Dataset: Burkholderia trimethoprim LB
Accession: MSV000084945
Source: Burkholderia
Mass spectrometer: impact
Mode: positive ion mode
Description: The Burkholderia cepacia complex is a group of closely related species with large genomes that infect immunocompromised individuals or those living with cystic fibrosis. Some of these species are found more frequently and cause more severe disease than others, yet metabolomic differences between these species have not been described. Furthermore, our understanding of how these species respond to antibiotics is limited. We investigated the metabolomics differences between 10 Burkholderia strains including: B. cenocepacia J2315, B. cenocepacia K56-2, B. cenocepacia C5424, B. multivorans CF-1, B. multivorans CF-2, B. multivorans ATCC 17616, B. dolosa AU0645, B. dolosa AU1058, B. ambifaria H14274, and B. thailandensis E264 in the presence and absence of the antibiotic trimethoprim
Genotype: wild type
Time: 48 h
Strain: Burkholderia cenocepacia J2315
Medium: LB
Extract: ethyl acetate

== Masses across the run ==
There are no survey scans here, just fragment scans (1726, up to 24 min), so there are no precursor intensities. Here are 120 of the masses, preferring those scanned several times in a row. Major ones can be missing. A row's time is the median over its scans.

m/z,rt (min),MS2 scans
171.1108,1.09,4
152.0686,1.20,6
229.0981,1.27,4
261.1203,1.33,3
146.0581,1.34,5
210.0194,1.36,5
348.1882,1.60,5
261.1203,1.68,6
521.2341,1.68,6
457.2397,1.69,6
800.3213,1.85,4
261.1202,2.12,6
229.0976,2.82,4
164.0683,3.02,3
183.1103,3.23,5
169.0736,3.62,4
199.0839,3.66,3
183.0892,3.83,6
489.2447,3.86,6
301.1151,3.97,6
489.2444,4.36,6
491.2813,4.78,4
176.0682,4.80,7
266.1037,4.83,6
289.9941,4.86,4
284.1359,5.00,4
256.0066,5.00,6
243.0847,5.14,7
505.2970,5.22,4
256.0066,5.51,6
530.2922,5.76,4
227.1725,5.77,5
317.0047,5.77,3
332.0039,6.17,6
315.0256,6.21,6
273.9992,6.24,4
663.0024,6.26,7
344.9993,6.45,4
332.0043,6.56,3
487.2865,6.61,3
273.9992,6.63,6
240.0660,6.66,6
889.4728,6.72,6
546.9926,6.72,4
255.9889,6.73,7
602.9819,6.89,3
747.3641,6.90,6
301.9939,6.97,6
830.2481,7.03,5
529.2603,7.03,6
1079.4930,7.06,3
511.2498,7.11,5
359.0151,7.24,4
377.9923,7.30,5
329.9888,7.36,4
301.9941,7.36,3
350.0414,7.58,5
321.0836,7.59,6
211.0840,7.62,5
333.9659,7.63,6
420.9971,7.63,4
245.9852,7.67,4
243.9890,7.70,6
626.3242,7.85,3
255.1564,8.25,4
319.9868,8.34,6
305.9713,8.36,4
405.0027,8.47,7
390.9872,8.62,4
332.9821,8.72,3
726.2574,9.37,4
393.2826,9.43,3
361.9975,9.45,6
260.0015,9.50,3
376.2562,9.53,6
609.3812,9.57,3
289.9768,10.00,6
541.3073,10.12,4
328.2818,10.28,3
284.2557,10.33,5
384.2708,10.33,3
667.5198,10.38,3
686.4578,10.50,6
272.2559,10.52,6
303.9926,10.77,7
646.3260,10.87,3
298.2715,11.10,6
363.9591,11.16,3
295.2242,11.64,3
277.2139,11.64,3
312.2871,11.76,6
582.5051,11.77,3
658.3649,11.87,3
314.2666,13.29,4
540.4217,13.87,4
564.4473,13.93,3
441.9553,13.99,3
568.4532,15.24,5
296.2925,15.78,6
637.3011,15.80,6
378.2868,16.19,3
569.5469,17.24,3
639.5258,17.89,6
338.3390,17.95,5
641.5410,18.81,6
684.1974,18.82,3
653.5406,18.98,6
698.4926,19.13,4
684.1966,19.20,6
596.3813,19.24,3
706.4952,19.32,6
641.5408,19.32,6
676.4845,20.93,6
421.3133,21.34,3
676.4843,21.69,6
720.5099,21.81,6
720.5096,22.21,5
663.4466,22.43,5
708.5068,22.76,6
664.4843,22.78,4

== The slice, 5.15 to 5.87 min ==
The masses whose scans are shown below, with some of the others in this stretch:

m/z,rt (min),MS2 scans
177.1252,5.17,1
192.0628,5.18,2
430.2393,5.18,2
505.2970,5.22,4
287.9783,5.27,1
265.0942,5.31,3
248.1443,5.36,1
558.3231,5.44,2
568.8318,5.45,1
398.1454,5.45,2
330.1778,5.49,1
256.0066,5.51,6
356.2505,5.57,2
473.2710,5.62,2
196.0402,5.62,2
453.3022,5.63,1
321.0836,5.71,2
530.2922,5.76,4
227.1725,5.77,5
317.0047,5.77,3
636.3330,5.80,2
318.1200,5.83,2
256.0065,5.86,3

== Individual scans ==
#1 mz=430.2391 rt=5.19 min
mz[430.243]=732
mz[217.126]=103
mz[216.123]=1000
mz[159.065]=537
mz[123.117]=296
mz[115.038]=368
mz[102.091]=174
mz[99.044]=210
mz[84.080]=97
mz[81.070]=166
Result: [M+H]+ of C21H35NO8, probably COC(=O)CCC(=O)OCCN1C(C)(C)CC(OC(=O)CCC(=O)OC)CC1(C)C.
Ranked candidates for C21H35NO8 [M+H]+: 78% COC(=O)CCC(=O)OCCN1C(C)(C)CC(OC(=O)CCC(=O)OC)CC1(C)C; 22% something else
Peaks: 81.070 = C6H9+; 84.080 = C5H10N+ tetrahydropyridinium (piperidine type); 99.044 = C5H7O2+; 102.091 = C5H12NO+; 115.038 = C5H7O3+; 123.117 = C9H15+; 159.065 = C7H11O4+; 216.123 = C10H18NO4+; 430.243 = C21H36NO8+ precursor

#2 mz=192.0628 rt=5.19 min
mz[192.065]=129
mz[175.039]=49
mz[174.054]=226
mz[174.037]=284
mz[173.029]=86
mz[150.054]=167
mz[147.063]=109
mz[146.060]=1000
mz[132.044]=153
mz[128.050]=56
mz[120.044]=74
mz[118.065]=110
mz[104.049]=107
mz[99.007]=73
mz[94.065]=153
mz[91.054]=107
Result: C10H10NO3+; most likely C10H9NO3 as [M+H]+. No structure assigned.
Peaks: 91.054 = C7H7+; 94.065 = C6H8N+ (C4H2O3 lost); 99.007 = C4H3O3+ (C6H7N lost); 104.049 = C7H6N+ (C3H4O3 lost); 118.065 = C8H8N+ (C2H2O3 lost); 120.044 = C7H6NO+ (C3H4O2 lost); 128.050 = C9H6N+ (CH2O2 + H2O lost); 132.044 = C8H6NO+ (C2H4O2 lost); 146.060 = C9H8NO+ (CH2O2 lost); 150.054 = C8H8NO2+ (C2H2O lost); 174.054 = C10H8NO2+ (H2O lost); 192.065 = C10H10NO3+ precursor

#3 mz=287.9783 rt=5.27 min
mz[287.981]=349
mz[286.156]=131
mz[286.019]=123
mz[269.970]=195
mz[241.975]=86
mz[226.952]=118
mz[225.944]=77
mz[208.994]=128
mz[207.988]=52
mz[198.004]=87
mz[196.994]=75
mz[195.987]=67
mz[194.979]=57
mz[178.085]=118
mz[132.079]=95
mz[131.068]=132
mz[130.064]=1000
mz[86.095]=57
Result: Mass differences fit H2O to 269.970.

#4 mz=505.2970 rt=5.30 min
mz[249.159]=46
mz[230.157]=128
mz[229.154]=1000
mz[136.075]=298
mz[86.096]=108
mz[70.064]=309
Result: [M+H]+ of C26H40N4O6; a weak lead is CCC(C)C(NC(=O)C1CCCN1C(=O)C(NC(=O)C(N)Cc1ccc(O)cc1)C(C)CC)C(=O)O or something close to it.
Peaks: 70.064 = C4H8N+; 86.096 = C5H12N+; 136.075 = C8H10NO+; 229.154 = C11H21N2O3+; 249.159 = C14H21N2O2+

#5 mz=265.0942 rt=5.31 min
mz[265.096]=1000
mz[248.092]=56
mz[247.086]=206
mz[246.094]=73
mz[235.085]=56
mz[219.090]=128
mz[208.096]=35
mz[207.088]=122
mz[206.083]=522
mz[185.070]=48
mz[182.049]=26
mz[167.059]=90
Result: Best ion formula, uncertain: C16H13N2O2+. This spectrum alone may not be enough to confirm it.
Ranked candidates for C16H12N2O2 [M+H]+: 18% Perlolyrine, OCc1ccc(-c2nccc3c2[nH]c2ccccc23)o1; 12% [2-(9H-pyrido[3,4-b]indol-1-yl)furan-3-yl]methanol, OCc1ccoc1-c1nccc2c1[nH]c1ccccc12; 3% OCc1ccc(-c2nccc3[nH]c4ccccc4c23)o1; 67% something else
Peaks: 167.059 = C11H7N2+ (C5H6O2 lost); 185.070 = C11H9N2O+ (C5H4O lost); 206.083 = C14H10N2+•; 235.085 = C15H11N2O+ (CH2O lost); 247.086 = C16H11N2O+ (H2O lost); 265.096 = C16H13N2O2+ precursor

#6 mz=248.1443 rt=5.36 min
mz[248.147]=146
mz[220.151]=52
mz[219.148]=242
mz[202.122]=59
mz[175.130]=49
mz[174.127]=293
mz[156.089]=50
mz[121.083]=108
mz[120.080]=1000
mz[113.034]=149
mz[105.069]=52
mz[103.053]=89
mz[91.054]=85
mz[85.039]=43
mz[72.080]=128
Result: Formula candidates: C15H22NS+, score 0.44. Low-mass fragments fit 174.127 C12H16N+, 120.080 C8H10N+, 103.053 C8H7+, 91.054 C7H7+. Often a marker: 120.080 (phenylalanine immonium); isomers are possible.

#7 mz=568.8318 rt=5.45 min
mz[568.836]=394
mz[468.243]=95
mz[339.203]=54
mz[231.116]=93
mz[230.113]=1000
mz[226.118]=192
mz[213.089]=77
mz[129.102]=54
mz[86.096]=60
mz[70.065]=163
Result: Low-mass fragments fit 86.096 C5H12N+, 70.065 C4H8N+. Often a marker: 70.065 (proline immonium); isomers are possible.

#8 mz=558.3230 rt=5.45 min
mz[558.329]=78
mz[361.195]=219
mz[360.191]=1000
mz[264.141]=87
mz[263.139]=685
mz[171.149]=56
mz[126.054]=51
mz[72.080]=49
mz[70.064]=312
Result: [M+H]+ of C29H43N5O6; probably CC(C)C(N)C(=O)NC(C(=O)N1CCCC1C(=O)N1CCCC1C(=O)NC(Cc1ccccc1)C(=O)O)C(C)C or a near isomer. Class: Polypeptides.
Peaks: 70.064 = C4H8N+; 72.080 = C4H10N+; 126.054 = C6H8NO2+; 171.149 = C9H19N2O+; 263.139 = C14H19N2O3+; 360.191 = C19H26N3O4+; 558.329 = C29H44N5O6+ precursor

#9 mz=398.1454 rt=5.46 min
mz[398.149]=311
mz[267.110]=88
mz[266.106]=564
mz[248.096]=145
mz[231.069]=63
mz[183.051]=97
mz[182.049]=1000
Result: [M+H]+ of C16H23N5O5S; best candidate, uncertain: 2-Methylthioribosyl-trans-zeatin, CSc1nc(NCC=C(C)CO)c2ncn(C3OC(CO)C(O)C3O)c2n1.
Ranked candidates for C16H23N5O5S [M+H]+: 69% 2-Methylthioribosyl-trans-zeatin, CSc1nc(NCC=C(C)CO)c2ncn(C3OC(CO)C(O)C3O)c2n1; 31% something else
Peaks: 182.049 = C6H8N5S+; 231.069 = C11H11N4S+; 248.096 = C11H14N5S+; 266.106 = C11H16N5OS+; 398.149 = C16H24N5O5S+ precursor

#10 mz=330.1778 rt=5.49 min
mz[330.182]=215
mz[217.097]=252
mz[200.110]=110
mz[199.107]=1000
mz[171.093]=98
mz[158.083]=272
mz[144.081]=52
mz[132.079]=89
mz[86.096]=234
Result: Best ion formula, uncertain: C18H24N3O3+.
Peaks: 86.096 = C5H12N+; 144.081 = C10H10N+; 158.083 = C10H10N2+•; 199.107 = C9H15N2O3+; 217.097 = C12H13N2O2+; 330.182 = C18H24N3O3+ precursor

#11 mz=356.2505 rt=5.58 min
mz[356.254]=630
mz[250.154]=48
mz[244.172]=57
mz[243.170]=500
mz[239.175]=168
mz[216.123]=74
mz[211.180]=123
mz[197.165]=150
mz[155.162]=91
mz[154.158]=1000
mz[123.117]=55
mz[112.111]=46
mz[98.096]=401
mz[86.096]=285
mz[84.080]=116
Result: C18H34N3O4+; most likely C18H33N3O4 as [M+H]+. No structure assigned. Class: Carboxylic acids and derivatives. A better scan would help confirm this.
Peaks: 84.080 = C5H10N+; 86.096 = C5H12N+; 98.096 = C6H12N+; 112.111 = C7H14N+; 123.117 = C9H15+; 154.158 = C10H20N+; 197.165 = C11H21N2O+; 211.180 = C12H23N2O+; 216.123 = C10H18NO4+; 239.175 = C13H23N2O2+; 243.170 = C12H23N2O3+; 356.254 = C18H34N3O4+ precursor

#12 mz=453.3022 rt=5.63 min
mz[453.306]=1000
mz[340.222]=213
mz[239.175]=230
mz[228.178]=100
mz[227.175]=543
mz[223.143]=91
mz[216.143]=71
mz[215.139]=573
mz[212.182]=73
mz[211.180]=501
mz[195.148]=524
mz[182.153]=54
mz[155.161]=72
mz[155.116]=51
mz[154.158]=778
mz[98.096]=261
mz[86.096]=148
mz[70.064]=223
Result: Best ion formula, uncertain: C23H41N4O5+.
Peaks: 70.064 = C4H8N+; 86.096 = C5H12N+; 98.096 = C6H12N+; 154.158 = C10H20N+; 182.153 = C11H20NO+; 195.148 = C11H19N2O+; 211.180 = C12H23N2O+; 215.139 = C10H19N2O3+; 223.143 = C12H19N2O2+; 227.175 = C12H23N2O2+; 239.175 = C13H23N2O2+; 340.222 = C17H30N3O4+; 453.306 = C23H41N4O5+ precursor

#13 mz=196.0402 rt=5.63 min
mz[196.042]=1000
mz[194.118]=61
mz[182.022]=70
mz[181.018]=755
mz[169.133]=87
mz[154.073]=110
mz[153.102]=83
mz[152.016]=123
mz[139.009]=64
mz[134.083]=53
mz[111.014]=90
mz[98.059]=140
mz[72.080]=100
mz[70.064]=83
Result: C9H10NO2S+; most likely C9H9NO2S as [M+H]+. No structure assigned.
Peaks: 98.059 = C5H8NO+ (C4H2OS lost); 111.014 = C5H5NS+•; 152.016 = C7H6NOS+ (C2H4O lost); 181.018 = C8H7NO2S+•; 196.042 = C9H10NO2S+ precursor

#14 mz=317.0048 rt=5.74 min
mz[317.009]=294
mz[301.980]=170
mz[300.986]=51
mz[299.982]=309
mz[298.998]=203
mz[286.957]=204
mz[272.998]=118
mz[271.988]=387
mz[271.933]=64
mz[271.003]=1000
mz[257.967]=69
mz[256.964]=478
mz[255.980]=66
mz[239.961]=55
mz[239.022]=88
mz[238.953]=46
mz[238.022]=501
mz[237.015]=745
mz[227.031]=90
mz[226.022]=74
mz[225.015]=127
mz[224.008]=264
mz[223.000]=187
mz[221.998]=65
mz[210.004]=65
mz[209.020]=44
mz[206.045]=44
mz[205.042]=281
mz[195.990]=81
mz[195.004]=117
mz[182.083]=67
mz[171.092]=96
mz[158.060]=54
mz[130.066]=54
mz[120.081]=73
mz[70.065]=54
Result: Low-mass fragments fit 70.065 C4H8N+.

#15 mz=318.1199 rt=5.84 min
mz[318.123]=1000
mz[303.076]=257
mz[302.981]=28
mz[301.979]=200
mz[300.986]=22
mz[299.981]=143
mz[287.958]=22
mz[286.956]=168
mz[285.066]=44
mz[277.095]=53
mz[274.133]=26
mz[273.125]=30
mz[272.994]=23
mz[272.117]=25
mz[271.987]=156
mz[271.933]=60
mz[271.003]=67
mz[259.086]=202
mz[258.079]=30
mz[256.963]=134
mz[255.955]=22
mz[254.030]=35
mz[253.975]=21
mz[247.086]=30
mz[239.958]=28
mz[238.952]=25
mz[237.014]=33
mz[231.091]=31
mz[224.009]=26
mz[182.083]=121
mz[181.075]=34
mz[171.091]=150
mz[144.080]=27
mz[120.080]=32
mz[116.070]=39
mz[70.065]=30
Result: Likely metal adduct ion.

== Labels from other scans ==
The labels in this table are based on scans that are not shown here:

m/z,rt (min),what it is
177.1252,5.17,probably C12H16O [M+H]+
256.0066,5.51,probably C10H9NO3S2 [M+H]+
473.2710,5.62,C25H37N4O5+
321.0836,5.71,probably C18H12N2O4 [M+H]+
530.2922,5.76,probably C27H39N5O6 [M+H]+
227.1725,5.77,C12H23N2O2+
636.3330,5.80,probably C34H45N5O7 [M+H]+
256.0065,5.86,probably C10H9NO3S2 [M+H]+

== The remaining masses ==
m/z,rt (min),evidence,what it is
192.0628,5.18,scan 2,probably C10H9NO3 [M+H]+
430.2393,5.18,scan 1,"likely COC(=O)CCC(=O)OCCN1C(C)(C)CC(OC(=O)CCC(=O)OC)CC1(C)C, C21H35NO8 [M+H]+, usually a lab contaminant"
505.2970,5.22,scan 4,"tentatively CCC(C)C(NC(=O)C1CCCN1C(=O)C(NC(=O)C(N)Cc1ccc(O)cc1)C(C)CC)C(=O)O or an isomer, C26H40N4O6 [M+H]+"
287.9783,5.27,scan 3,unknown
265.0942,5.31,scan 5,tentatively C16H13N2O2+
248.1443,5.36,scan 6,unknown
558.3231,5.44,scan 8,"likely CC(C)C(N)C(=O)NC(C(=O)N1CCCC1C(=O)N1CCCC1C(=O)NC(Cc1ccccc1)C(=O)O)C(C)C or an isomer, C29H43N5O6 [M+H]+"
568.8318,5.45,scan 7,unknown
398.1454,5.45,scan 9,"tentatively 2-Methylthioribosyl-trans-zeatin, C16H23N5O5S [M+H]+"
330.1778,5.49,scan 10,tentatively C18H24N3O3+
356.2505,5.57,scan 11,probably C18H33N3O4 [M+H]+
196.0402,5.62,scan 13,probably C9H9NO2S [M+H]+
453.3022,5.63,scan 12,tentatively C23H41N4O5+
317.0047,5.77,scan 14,unknown
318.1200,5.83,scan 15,probably a metal adduct ion